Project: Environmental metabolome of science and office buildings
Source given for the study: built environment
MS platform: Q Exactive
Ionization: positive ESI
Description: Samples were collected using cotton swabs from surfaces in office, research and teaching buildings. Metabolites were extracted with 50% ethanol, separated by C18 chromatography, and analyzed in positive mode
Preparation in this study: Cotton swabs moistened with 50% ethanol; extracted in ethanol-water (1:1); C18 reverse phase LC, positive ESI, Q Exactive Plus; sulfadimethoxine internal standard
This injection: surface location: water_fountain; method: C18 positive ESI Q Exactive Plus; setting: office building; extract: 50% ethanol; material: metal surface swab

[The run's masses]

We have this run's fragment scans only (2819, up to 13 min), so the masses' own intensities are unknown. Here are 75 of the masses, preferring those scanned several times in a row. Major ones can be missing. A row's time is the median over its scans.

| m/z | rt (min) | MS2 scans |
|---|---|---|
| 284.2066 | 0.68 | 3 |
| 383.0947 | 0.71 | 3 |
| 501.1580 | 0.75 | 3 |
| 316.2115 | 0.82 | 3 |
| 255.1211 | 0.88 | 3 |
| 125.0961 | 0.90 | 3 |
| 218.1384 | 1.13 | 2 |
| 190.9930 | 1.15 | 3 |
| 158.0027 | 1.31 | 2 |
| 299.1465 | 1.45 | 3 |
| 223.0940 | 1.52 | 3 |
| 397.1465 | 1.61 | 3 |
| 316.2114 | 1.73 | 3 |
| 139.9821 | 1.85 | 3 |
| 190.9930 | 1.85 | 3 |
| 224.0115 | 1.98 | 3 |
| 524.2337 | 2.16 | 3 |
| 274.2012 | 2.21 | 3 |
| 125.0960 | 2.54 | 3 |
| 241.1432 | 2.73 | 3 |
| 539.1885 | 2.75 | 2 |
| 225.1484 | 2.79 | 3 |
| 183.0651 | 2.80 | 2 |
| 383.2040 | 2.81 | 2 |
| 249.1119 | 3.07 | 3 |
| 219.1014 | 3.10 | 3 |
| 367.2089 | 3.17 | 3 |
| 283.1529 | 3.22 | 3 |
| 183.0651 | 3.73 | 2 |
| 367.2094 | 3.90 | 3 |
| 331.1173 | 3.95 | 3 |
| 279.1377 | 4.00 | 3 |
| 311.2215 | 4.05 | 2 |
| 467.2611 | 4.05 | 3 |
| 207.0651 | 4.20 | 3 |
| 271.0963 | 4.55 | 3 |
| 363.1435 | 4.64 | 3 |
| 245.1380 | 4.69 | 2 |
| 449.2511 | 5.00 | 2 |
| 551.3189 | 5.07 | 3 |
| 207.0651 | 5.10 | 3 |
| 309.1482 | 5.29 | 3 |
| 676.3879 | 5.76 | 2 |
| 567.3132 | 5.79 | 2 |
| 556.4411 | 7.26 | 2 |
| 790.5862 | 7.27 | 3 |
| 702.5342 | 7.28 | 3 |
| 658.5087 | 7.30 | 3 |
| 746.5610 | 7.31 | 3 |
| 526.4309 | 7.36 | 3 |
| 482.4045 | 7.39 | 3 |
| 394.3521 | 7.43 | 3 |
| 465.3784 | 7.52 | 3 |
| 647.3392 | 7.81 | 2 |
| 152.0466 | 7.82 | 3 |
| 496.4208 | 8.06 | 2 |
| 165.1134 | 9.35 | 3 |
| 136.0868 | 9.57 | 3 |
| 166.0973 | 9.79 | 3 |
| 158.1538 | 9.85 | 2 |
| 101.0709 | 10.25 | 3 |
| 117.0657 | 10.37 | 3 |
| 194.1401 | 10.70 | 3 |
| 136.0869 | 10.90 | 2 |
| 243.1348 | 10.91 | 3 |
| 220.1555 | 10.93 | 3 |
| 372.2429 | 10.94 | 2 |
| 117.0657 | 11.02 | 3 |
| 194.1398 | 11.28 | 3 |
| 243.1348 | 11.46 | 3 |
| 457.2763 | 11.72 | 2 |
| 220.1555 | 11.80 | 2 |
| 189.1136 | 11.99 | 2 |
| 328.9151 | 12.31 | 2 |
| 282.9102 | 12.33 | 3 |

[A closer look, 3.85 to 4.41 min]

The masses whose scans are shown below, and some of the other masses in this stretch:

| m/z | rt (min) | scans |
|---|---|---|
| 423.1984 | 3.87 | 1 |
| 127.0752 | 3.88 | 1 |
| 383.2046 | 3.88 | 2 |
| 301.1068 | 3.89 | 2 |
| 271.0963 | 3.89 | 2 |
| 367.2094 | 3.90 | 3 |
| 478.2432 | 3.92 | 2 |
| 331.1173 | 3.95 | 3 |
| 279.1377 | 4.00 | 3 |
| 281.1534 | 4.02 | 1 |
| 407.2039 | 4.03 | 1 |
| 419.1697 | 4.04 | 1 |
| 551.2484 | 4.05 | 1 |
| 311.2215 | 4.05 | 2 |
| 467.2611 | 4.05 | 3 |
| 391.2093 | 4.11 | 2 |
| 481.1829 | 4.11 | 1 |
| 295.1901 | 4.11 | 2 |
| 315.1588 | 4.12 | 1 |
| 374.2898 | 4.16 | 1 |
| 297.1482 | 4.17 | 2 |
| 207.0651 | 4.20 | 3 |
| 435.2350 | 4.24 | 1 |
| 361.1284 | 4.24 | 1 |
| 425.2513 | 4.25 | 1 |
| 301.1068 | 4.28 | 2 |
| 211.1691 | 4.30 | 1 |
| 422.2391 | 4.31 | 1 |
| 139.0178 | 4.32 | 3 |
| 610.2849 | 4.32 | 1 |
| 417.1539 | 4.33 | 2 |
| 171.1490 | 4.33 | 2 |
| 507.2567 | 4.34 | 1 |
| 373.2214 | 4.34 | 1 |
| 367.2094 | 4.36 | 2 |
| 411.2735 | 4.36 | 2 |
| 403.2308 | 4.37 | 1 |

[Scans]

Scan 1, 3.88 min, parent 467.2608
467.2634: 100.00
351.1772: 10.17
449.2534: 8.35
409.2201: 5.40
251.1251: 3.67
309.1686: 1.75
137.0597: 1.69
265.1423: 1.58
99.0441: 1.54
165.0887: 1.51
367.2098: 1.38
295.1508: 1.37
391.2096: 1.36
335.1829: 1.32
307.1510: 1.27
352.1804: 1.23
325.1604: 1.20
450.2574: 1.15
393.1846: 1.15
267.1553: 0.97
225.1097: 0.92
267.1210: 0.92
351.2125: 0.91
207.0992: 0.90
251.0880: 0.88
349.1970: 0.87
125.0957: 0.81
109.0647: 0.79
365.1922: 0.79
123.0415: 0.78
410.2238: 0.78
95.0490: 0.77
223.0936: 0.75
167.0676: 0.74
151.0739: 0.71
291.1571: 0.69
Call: Likely formula C23H40O8 ([M+Na]+, ion C23H40NaO8+). A better scan would help confirm this. (p = 0.76).
Fragment ions: 95.0490 C6H7O+ | 99.0441 C5H7O2+ | 109.0647 C7H9O+ | 123.0415 C5H8NaO2+ | 125.0957 C8H13O+ | 137.0597 C8H9O2+ | 165.0887 C8H14NaO2+ | 167.0676 C7H12NaO3+ | 207.0992 C10H16NaO3+ | 223.0936 C10H16NaO4+ | 225.1097 C10H18NaO4+ | 251.0880 C11H16NaO5+ | 251.1251 C12H20NaO4+ | 265.1423 C15H21O4+ | 267.1210 C12H20NaO5+ | 291.1571 C15H24NaO4+ | 295.1508 C14H24NaO5+ | 307.1510 C15H24NaO5+ | 309.1686 C17H25O5+ | 335.1829 C17H28NaO5+ | 349.1970 C18H30NaO5+ | 351.1772 C17H28NaO6+ | 351.2125 C18H32NaO5+ | 365.1922 C18H30NaO6+ | 391.2096 C20H32NaO6+ (C3H8O2 lost) | 409.2201 C20H34NaO7+ (C3H6O lost) | 467.2634 C23H40NaO8+ (precursor)

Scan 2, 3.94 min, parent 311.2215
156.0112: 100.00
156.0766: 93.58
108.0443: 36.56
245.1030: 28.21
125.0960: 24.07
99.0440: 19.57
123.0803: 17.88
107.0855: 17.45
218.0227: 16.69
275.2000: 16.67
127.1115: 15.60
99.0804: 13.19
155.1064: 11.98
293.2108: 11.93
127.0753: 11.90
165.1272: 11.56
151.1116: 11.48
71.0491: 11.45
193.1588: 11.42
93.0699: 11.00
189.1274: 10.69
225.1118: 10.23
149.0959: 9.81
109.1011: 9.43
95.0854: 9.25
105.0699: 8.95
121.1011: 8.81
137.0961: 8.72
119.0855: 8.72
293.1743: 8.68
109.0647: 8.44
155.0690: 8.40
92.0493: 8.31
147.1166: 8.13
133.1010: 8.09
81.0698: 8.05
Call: Composition C18H31O4+; not identified further. A better scan would help confirm this.

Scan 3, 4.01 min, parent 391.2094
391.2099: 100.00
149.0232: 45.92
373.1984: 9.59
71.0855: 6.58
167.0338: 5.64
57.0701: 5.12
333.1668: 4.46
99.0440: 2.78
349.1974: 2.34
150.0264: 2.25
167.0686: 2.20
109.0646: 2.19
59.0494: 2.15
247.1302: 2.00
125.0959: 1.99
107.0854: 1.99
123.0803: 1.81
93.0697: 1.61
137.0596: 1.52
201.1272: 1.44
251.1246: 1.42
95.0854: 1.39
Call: Likely formula C20H32O6 ([M+Na]+, ion C20H32NaO6+). (p = 0.80).
Fragment ions: 57.0701 C4H9+ | 59.0494 C3H7O+ | 71.0855 C5H11+ | 99.0440 C5H7O2+ | 107.0854 C8H11+ | 109.0646 C7H9O+ | 125.0959 C8H13O+ | 149.0232 C8H5O3+ | 167.0338 C8H7O4+ | 167.0686 C7H12NaO3+ | 247.1302 C13H20NaO3+ | 333.1668 C17H26NaO5+ (C3H6O lost) | 349.1974 C18H30NaO5+ (C2H2O lost) | 373.1984 C20H30NaO5+ (H2O lost) | 391.2099 C20H32NaO6+ (precursor)

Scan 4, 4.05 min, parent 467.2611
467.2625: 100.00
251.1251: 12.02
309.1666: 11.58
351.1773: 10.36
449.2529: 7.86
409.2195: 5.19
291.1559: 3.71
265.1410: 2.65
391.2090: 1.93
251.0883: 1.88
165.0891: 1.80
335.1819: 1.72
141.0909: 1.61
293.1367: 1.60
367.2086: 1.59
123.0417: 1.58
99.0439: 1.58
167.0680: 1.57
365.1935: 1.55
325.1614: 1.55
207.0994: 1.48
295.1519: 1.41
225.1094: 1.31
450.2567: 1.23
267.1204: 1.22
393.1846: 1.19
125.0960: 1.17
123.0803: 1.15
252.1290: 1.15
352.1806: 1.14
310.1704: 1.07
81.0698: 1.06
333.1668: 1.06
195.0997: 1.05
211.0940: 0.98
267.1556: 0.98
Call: Likely formula C23H40O8 ([M+Na]+, ion C23H40NaO8+). A better scan would help confirm this. (p = 0.75).
Fragment ions: 81.0698 C6H9+ | 99.0439 C5H7O2+ | 123.0417 C5H8NaO2+ | 123.0803 C8H11O+ | 125.0960 C8H13O+ | 141.0909 C8H13O2+ | 165.0891 C8H14NaO2+ | 167.0680 C7H12NaO3+ | 195.0997 C9H16NaO3+ | 207.0994 C10H16NaO3+ | 211.0940 C9H16NaO4+ | 225.1094 C10H18NaO4+ | 251.0883 C11H16NaO5+ | 251.1251 C12H20NaO4+ | 265.1410 C13H22NaO4+ | 267.1204 C12H20NaO5+ | 267.1556 C13H24NaO4+ | 291.1559 C15H24NaO4+ | 293.1367 C14H22NaO5+ | 295.1519 C14H24NaO5+ | 309.1666 C15H26NaO5+ | 325.1614 C15H26NaO6+ | 333.1668 C17H26NaO5+ | 335.1819 C17H28NaO5+ | 351.1773 C17H28NaO6+ | 365.1935 C18H30NaO6+ | 367.2086 C18H32NaO6+ | 391.2090 C20H32NaO6+ (C3H8O2 lost) | 409.2195 C20H34NaO7+ (C3H6O lost) | 467.2625 C23H40NaO8+ (precursor)

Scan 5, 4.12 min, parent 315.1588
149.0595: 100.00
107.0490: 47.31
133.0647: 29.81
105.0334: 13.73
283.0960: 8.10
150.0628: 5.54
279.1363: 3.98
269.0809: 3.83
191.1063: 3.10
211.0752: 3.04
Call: Likely Platyphyllonol, O=C(CCc1ccc(O)cc1)CC(O)CCc1ccc(O)cc1 or a close isomer (C19H22O4, [M+H]+). (p = 0.81). Class: Diarylheptanoids.
Candidates for C19H22O4 [M+H]+, with the chance of each: Platyphyllonol, O=C(CCc1ccc(O)cc1)CC(O)CCc1ccc(O)cc1 (0.18) | something else (0.82)
Fragment ions: 105.0334 C7H5O+ | 107.0490 C7H7O+ | 133.0647 C9H9O+ | 149.0595 C9H9O2+

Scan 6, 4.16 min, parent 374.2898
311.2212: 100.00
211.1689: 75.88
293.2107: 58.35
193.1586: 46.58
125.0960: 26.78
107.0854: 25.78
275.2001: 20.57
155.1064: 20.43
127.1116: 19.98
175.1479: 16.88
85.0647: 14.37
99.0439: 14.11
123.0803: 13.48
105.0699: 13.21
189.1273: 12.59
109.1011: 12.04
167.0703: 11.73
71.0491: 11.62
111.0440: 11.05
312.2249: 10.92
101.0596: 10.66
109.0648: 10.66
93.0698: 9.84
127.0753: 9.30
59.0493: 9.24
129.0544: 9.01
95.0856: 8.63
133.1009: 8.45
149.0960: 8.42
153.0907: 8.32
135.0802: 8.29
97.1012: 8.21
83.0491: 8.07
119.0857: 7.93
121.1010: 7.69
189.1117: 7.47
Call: Composition C20H40NO5+; not identified further. A better scan would help confirm this. (p = 0.91).
Fragment ions: 59.0493 C3H7O+ | 71.0491 C4H7O+ | 83.0491 C5H7O+ | 85.0647 C5H9O+ | 93.0698 C7H9+ | 95.0856 C7H11+ | 97.1012 C7H13+ | 99.0439 C5H7O2+ | 101.0596 C5H9O2+ | 105.0699 C8H9+ | 107.0854 C8H11+ | 109.0648 C7H9O+ | 109.1011 C8H13+ | 111.0440 C6H7O2+ | 119.0857 C9H11+ | 121.1010 C9H13+ | 123.0803 C8H11O+ | 125.0960 C8H13O+ | 127.0753 C7H11O2+ | 127.1116 C8H15O+ | 129.0544 C6H9O3+ | 133.1009 C10H13+ | 135.0802 C9H11O+ | 149.0960 C10H13O+ | 153.0907 C9H13O2+ | 155.1064 C9H15O2+ | 167.0703 C9H11O3+ | 175.1479 C13H19+ | 189.1117 C9H17O4+ | 189.1273 C13H17O+ | 193.1586 C13H21O+ | 211.1689 C13H23O2+ | 275.2001 C18H27O2+ | 293.2107 C18H29O3+ | 311.2212 C18H31O4+

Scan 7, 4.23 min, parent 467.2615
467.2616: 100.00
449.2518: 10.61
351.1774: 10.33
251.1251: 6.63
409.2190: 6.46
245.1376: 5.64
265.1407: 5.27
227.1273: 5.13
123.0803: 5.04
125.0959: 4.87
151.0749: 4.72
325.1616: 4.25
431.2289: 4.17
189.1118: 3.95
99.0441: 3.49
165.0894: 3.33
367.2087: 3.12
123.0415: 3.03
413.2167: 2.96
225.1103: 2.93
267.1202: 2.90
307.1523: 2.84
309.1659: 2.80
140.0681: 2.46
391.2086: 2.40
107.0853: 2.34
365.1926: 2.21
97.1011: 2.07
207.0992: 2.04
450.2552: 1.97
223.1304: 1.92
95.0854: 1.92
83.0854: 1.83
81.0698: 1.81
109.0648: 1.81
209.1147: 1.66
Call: Likely formula C23H40O8 ([M+Na]+, ion C23H40NaO8+). (p = 0.86).
Fragment ions: 81.0698 C6H9+ | 83.0854 C6H11+ | 95.0854 C7H11+ | 97.1011 C7H13+ | 99.0441 C5H7O2+ | 107.0853 C8H11+ | 109.0648 C7H9O+ | 123.0415 C5H8NaO2+ | 123.0803 C8H11O+ | 125.0959 C8H13O+ | 151.0749 C9H11O2+ | 165.0894 C8H14NaO2+ | 189.1118 C9H17O4+ | 207.0992 C10H16NaO3+ | 209.1147 C10H18NaO3+ | 223.1304 C11H20NaO3+ | 225.1103 C10H18NaO4+ | 227.1273 C12H19O4+ | 245.1376 C12H21O5+ | 251.1251 C12H20NaO4+ | 265.1407 C13H22NaO4+ | 267.1202 C12H20NaO5+ | 307.1523 C15H24NaO5+ | 309.1659 C15H26NaO5+ | 325.1616 C15H26NaO6+ | 351.1774 C17H28NaO6+ | 365.1926 C18H30NaO6+ | 367.2087 C18H32NaO6+ | 391.2086 C20H32NaO6+ (C3H8O2 lost) | 409.2190 C20H34NaO7+ (C3H6O lost) | 449.2518 C23H38NaO7+ (H2O lost) | 467.2616 C23H40NaO8+ (precursor)

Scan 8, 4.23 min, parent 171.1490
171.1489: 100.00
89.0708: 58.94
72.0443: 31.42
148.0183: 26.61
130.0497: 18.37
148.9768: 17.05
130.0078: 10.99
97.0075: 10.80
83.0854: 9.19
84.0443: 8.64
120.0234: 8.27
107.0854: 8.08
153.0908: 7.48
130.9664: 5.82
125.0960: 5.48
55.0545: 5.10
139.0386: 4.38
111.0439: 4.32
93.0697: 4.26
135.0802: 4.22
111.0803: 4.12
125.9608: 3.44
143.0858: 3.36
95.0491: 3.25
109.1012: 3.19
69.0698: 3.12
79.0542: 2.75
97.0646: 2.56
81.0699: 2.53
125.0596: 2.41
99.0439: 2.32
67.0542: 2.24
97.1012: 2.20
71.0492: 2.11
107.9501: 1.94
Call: Likely formula C9H18N2O ([M+H]+, ion C9H19N2O+). A better scan would help confirm this. (p = 0.85).
Candidates for C9H18N2O [M+H]+, with the chance of each: 3-Cyclohexyl-1,1-dimethylurea, CN(C)C(=O)NC1CCCCC1 (0.40) | N,N,4,4,6-pentamethyl-5,6-dihydro-1,3-oxazin-2-amine, CC1CC(C)(C)N=C(N(C)C)O1 (0.03) | something else (0.57)
Fragment ions: 55.0545 C4H7+ | 69.0698 C5H9+ | 72.0443 C3H6NO+ (C6H13N lost) | 79.0542 C6H7+ | 81.0699 C6H9+ (C3H10N2O lost) | 83.0854 C6H11+ (C3H8N2O lost) | 84.0443 C4H6NO+ (C5H13N lost) | 89.0708 C3H9N2O+ (C6H10 lost) | 93.0697 C7H9+ | 97.0646 C6H9O+ (C3H10N2 lost) | 107.0854 C8H11+ | 109.1012 C8H13+ (CH6N2O lost) | 111.0803 C7H11O+ (C2H8N2 lost) | 125.0960 C8H13O+ (CH6N2 lost) | 171.1489 C9H19N2O+ (precursor)

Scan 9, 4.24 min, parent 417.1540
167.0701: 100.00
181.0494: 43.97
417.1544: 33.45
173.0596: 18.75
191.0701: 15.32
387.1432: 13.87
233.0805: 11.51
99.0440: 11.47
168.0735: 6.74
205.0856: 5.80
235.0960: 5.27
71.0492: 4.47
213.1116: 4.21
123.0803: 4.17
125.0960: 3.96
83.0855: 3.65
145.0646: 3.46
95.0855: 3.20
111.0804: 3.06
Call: Likely formula C22H24O8 ([M+H]+, ion C22H25O8+). (p = 0.79).
Candidates, with the chance of each: COc1cc(C2OCC3C(c4cc(OC)c5c(c4)OCO5)OCC23)cc(OC)c1O as [M+H]+ (0.07) | COc1cc(C2OCC3C(c4cc(OC)c(O)c(OC)c4)OCC23)cc(C=O)c1O as [M+H]+ (0.04) | Ciwujiatone, COc1cc(C(=O)C2COC(c3cc(OC)c(O)c(OC)c3)C2CO)cc(OC)c1O as [M+H-H2O]+ (0.04) | 1-Acetoxypinoresinol, COc1cc(C2OCC3(OC(C)=O)C(c4ccc(O)c(OC)c4)OCC23)ccc1O as [M+H]+ (0.04) | something else (0.81)
Fragment ions: 71.0492 C4H7O+ | 99.0440 C5H7O2+ | 123.0803 C8H11O+ | 167.0701 C9H11O3+ | 173.0596 C11H9O2+ | 181.0494 C9H9O4+ | 191.0701 C11H11O3+ | 205.0856 C12H13O3+ | 213.1116 C11H17O4+ | 233.0805 C13H13O4+ | 235.0960 C13H15O4+ | 387.1432 C21H23O7+ (CH2O lost) | 417.1544 C22H25O8+ (precursor)

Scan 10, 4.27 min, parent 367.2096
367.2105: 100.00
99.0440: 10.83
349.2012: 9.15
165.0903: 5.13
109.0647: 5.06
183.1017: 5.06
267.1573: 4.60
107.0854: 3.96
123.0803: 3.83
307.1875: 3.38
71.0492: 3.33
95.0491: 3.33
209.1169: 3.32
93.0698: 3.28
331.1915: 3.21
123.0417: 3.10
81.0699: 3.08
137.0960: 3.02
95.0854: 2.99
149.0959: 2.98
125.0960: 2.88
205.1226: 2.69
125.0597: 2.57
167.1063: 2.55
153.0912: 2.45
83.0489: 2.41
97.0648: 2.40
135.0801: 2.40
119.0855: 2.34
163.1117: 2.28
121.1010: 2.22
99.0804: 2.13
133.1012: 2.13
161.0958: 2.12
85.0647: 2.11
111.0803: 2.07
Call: Likely formula C20H30O6 ([M+H]+, ion C20H31O6+). (p = 0.82).
Fragment ions: 71.0492 C4H7O+ | 81.0699 C6H9+ | 83.0489 C5H7O+ | 85.0647 C5H9O+ | 93.0698 C7H9+ | 95.0491 C6H7O+ | 95.0854 C7H11+ | 97.0648 C6H9O+ | 99.0440 C5H7O2+ | 99.0804 C6H11O+ | 107.0854 C8H11+ | 109.0647 C7H9O+ | 111.0803 C7H11O+ | 119.0855 C9H11+ | 121.1010 C9H13+ | 123.0803 C8H11O+ | 125.0597 C7H9O2+ | 125.0960 C8H13O+ | 133.1012 C10H13+ | 135.0801 C9H11O+ | 137.0960 C9H13O+ | 149.0959 C10H13O+ | 153.0912 C9H13O2+ | 161.0958 C11H13O+ | 163.1117 C11H15O+ | 165.0903 C10H13O2+ | 167.1063 C10H15O2+ | 183.1017 C10H15O3+ | 205.1226 C13H17O2+ | 209.1169 C12H17O3+ | 349.2012 C20H29O5+ (H2O lost) | 367.2105 C20H31O6+ (precursor)

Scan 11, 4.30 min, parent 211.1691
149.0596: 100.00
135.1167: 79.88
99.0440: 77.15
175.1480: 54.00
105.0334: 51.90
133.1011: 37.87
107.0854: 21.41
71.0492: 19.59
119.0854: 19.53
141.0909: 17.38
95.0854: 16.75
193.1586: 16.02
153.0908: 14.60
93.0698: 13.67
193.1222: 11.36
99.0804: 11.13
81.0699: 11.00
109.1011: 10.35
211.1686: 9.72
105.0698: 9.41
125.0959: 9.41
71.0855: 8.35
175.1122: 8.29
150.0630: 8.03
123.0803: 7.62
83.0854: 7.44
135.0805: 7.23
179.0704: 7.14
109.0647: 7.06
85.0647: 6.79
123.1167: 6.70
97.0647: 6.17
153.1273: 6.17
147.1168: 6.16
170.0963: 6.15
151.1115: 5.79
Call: Likely formula C13H22O2 ([M+H]+, ion C13H23O2+). (p = 0.99).
Fragment ions: 71.0492 C4H7O+ | 71.0855 C5H11+ | 81.0699 C6H9+ | 83.0854 C6H11+ | 85.0647 C5H9O+ | 93.0698 C7H9+ | 95.0854 C7H11+ | 97.0647 C6H9O+ | 99.0440 C5H7O2+ | 99.0804 C6H11O+ | 105.0698 C8H9+ | 107.0854 C8H11+ | 109.0647 C7H9O+ | 109.1011 C8H13+ | 123.0803 C8H11O+ (C5H12O lost) | 123.1167 C9H15+ (C4H8O2 lost) | 125.0959 C8H13O+ (C5H10O lost) | 133.1011 C10H13+ | 135.1167 C10H15+ (C3H8O2 lost) | 141.0909 C8H13O2+ (C5H10 lost) | 147.1168 C11H15+ | 151.1115 C10H15O+ (C3H8O lost) | 153.0908 C9H13O2+ (C4H10 lost) | 153.1273 C10H17O+ (C3H6O lost) | 175.1480 C13H19+ (2 H2O lost) | 193.1586 C13H21O+ (H2O lost) | 211.1686 C13H23O2+ (precursor)

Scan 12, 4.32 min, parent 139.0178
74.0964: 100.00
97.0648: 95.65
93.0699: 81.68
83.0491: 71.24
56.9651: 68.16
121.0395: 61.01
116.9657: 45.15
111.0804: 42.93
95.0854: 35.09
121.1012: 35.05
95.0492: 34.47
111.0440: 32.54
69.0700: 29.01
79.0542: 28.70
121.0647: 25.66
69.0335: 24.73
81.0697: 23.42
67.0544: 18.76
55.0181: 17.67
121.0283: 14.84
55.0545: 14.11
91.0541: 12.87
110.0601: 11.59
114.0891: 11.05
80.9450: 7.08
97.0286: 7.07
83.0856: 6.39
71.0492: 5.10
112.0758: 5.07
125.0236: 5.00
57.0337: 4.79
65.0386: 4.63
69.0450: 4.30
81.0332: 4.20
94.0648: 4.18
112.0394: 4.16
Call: Fragments with one fitting formula: 55.0545 C4H7+.

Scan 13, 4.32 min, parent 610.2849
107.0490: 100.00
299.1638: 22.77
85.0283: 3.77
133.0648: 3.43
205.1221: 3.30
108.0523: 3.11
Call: Likely formula C30H40O12 ([M+NH4]+, ion C30H44NO12+). Another ion of the same compound would help confirm this. (p = 0.80).
Fragment ions: 107.0490 C7H7O+ | 299.1638 C19H23O3+

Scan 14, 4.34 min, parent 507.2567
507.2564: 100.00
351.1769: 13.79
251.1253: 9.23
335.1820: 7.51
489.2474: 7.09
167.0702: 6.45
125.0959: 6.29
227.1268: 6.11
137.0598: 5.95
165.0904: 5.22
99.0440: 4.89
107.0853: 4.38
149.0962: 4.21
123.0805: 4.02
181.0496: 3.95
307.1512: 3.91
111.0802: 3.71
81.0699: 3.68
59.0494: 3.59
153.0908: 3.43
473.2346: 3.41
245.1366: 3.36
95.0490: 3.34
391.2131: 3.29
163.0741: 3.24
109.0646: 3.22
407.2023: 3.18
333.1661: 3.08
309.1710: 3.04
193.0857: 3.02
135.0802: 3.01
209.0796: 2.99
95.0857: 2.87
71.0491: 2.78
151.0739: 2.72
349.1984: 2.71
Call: Tentative composition C25H40NaO9+. (p = 0.80).
Fragment ions: 59.0494 C3H7O+ | 71.0491 C4H7O+ | 81.0699 C6H9+ | 95.0490 C6H7O+ | 95.0857 C7H11+ | 99.0440 C5H7O2+ | 107.0853 C8H11+ | 109.0646 C7H9O+ | 111.0802 C7H11O+ | 123.0805 C8H11O+ | 125.0959 C8H13O+ | 135.0802 C9H11O+ | 137.0598 C8H9O2+ | 149.0962 C10H13O+ | 153.0908 C9H13O2+ | 165.0904 C10H13O2+ | 167.0702 C9H11O3+ | 181.0496 C9H9O4+ | 193.0857 C11H13O3+ | 209.0796 C11H13O4+ | 227.1268 C12H19O4+ | 245.1366 C10H22NaO5+ | 251.1253 C12H20NaO4+ | 307.1512 C15H24NaO5+ | 333.1661 C17H26NaO5+ | 335.1820 C17H28NaO5+ | 349.1984 C18H30NaO5+ | 351.1769 C17H28NaO6+ | 407.2023 C20H32NaO7+ | 507.2564 C25H40NaO9+ (precursor)

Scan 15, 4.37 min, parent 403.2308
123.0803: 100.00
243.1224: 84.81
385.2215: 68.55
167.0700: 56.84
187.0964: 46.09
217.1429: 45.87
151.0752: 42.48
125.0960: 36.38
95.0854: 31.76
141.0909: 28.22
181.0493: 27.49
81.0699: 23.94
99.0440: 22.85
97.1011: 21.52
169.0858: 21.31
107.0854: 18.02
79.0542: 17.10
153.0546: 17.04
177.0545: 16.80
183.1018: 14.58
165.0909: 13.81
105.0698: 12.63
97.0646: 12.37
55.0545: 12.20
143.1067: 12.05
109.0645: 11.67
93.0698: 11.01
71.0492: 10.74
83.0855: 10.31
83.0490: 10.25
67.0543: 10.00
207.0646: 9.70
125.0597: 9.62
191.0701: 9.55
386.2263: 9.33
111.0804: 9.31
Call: Ranked ion formulas (unconfirmed): C20H35O8+ 0.81. Top candidate: [M+H]+ of C20H34O8. Assuming C20H35O8+: assigned ions: 385.2215 C20H33O7+, 243.1224 C12H19O5+, 217.1429 C11H21O4+, 207.0646 C11H11O4+, 191.0701 C11H11O3+, 187.0964 C9H15O4+, 183.1018 C10H15O3+, 181.0493 C9H9O4+, 177.0545 C10H9O3+, 169.0858 C9H13O3+, 167.0700 C9H11O3+, 165.0909 C10H13O2+, 153.0546 C8H9O3+, 151.0752 C9H11O2+, 143.1067 C8H15O2+, 141.0909 C8H13O2+, 125.0960 C8H13O+, 125.0597 C7H9O2+, 123.0803 C8H11O+, 111.0804 C7H11O+, 109.0645 C7H9O+, 107.0854 C8H11+, 105.0698 C8H9+, 99.0440 C5H7O2+, 97.1011 C7H13+, 97.0646 C6H9O+, 95.0854 C7H11+, 93.0698 C7H9+, 83.0855 C6H11+, 83.0490 C5H7O+, 81.0699 C6H9+, 79.0542 C6H7+, 71.0492 C4H7O+, 67.0543 C5H7+, 55.0545 C4H7+.

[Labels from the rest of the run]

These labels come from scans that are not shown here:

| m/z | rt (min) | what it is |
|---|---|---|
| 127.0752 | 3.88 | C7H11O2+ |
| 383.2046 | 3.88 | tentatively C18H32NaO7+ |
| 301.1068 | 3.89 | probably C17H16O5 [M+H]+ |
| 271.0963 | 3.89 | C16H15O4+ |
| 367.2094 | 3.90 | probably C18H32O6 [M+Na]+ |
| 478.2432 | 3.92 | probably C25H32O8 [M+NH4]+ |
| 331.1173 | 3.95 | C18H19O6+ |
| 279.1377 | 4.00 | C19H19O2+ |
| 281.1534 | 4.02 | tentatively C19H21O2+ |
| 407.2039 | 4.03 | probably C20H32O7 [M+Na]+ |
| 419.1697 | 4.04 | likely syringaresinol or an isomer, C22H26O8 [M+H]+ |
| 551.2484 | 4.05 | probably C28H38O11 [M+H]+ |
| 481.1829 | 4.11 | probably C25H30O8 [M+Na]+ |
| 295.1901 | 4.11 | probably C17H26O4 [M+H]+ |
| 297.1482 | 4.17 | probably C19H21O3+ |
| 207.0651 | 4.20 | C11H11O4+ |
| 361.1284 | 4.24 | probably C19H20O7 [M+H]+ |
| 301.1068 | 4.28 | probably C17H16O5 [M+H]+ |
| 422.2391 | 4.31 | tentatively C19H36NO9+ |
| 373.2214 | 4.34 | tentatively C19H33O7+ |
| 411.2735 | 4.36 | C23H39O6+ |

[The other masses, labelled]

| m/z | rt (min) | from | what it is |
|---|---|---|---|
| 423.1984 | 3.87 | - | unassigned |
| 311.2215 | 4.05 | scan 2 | probably C18H31O4+ |
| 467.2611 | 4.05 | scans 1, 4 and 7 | probably C23H40O8 [M+Na]+ |
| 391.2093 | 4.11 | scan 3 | probably C20H32O6 [M+Na]+ |
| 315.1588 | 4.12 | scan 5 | likely Platyphyllonol or an isomer, C19H22O4 [M+H]+ |
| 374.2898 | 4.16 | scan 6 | probably C20H40NO5+ |
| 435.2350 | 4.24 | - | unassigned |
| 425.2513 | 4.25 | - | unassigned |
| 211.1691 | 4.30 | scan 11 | probably C13H22O2 [M+H]+ |
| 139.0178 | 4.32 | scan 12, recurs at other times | unassigned (perhaps background, or a peak's tail) |
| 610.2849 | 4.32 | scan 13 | probably C30H40O12 [M+NH4]+ |
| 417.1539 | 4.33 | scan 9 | probably C22H24O8 [M+H]+ |
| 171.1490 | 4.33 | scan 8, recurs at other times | probably C9H18N2O [M+H]+ (perhaps background, or a peak's tail) |
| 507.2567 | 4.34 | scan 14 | tentatively C25H40NaO9+ |
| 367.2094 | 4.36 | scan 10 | probably C20H30O6 [M+H]+ |
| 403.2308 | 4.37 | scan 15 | unassigned |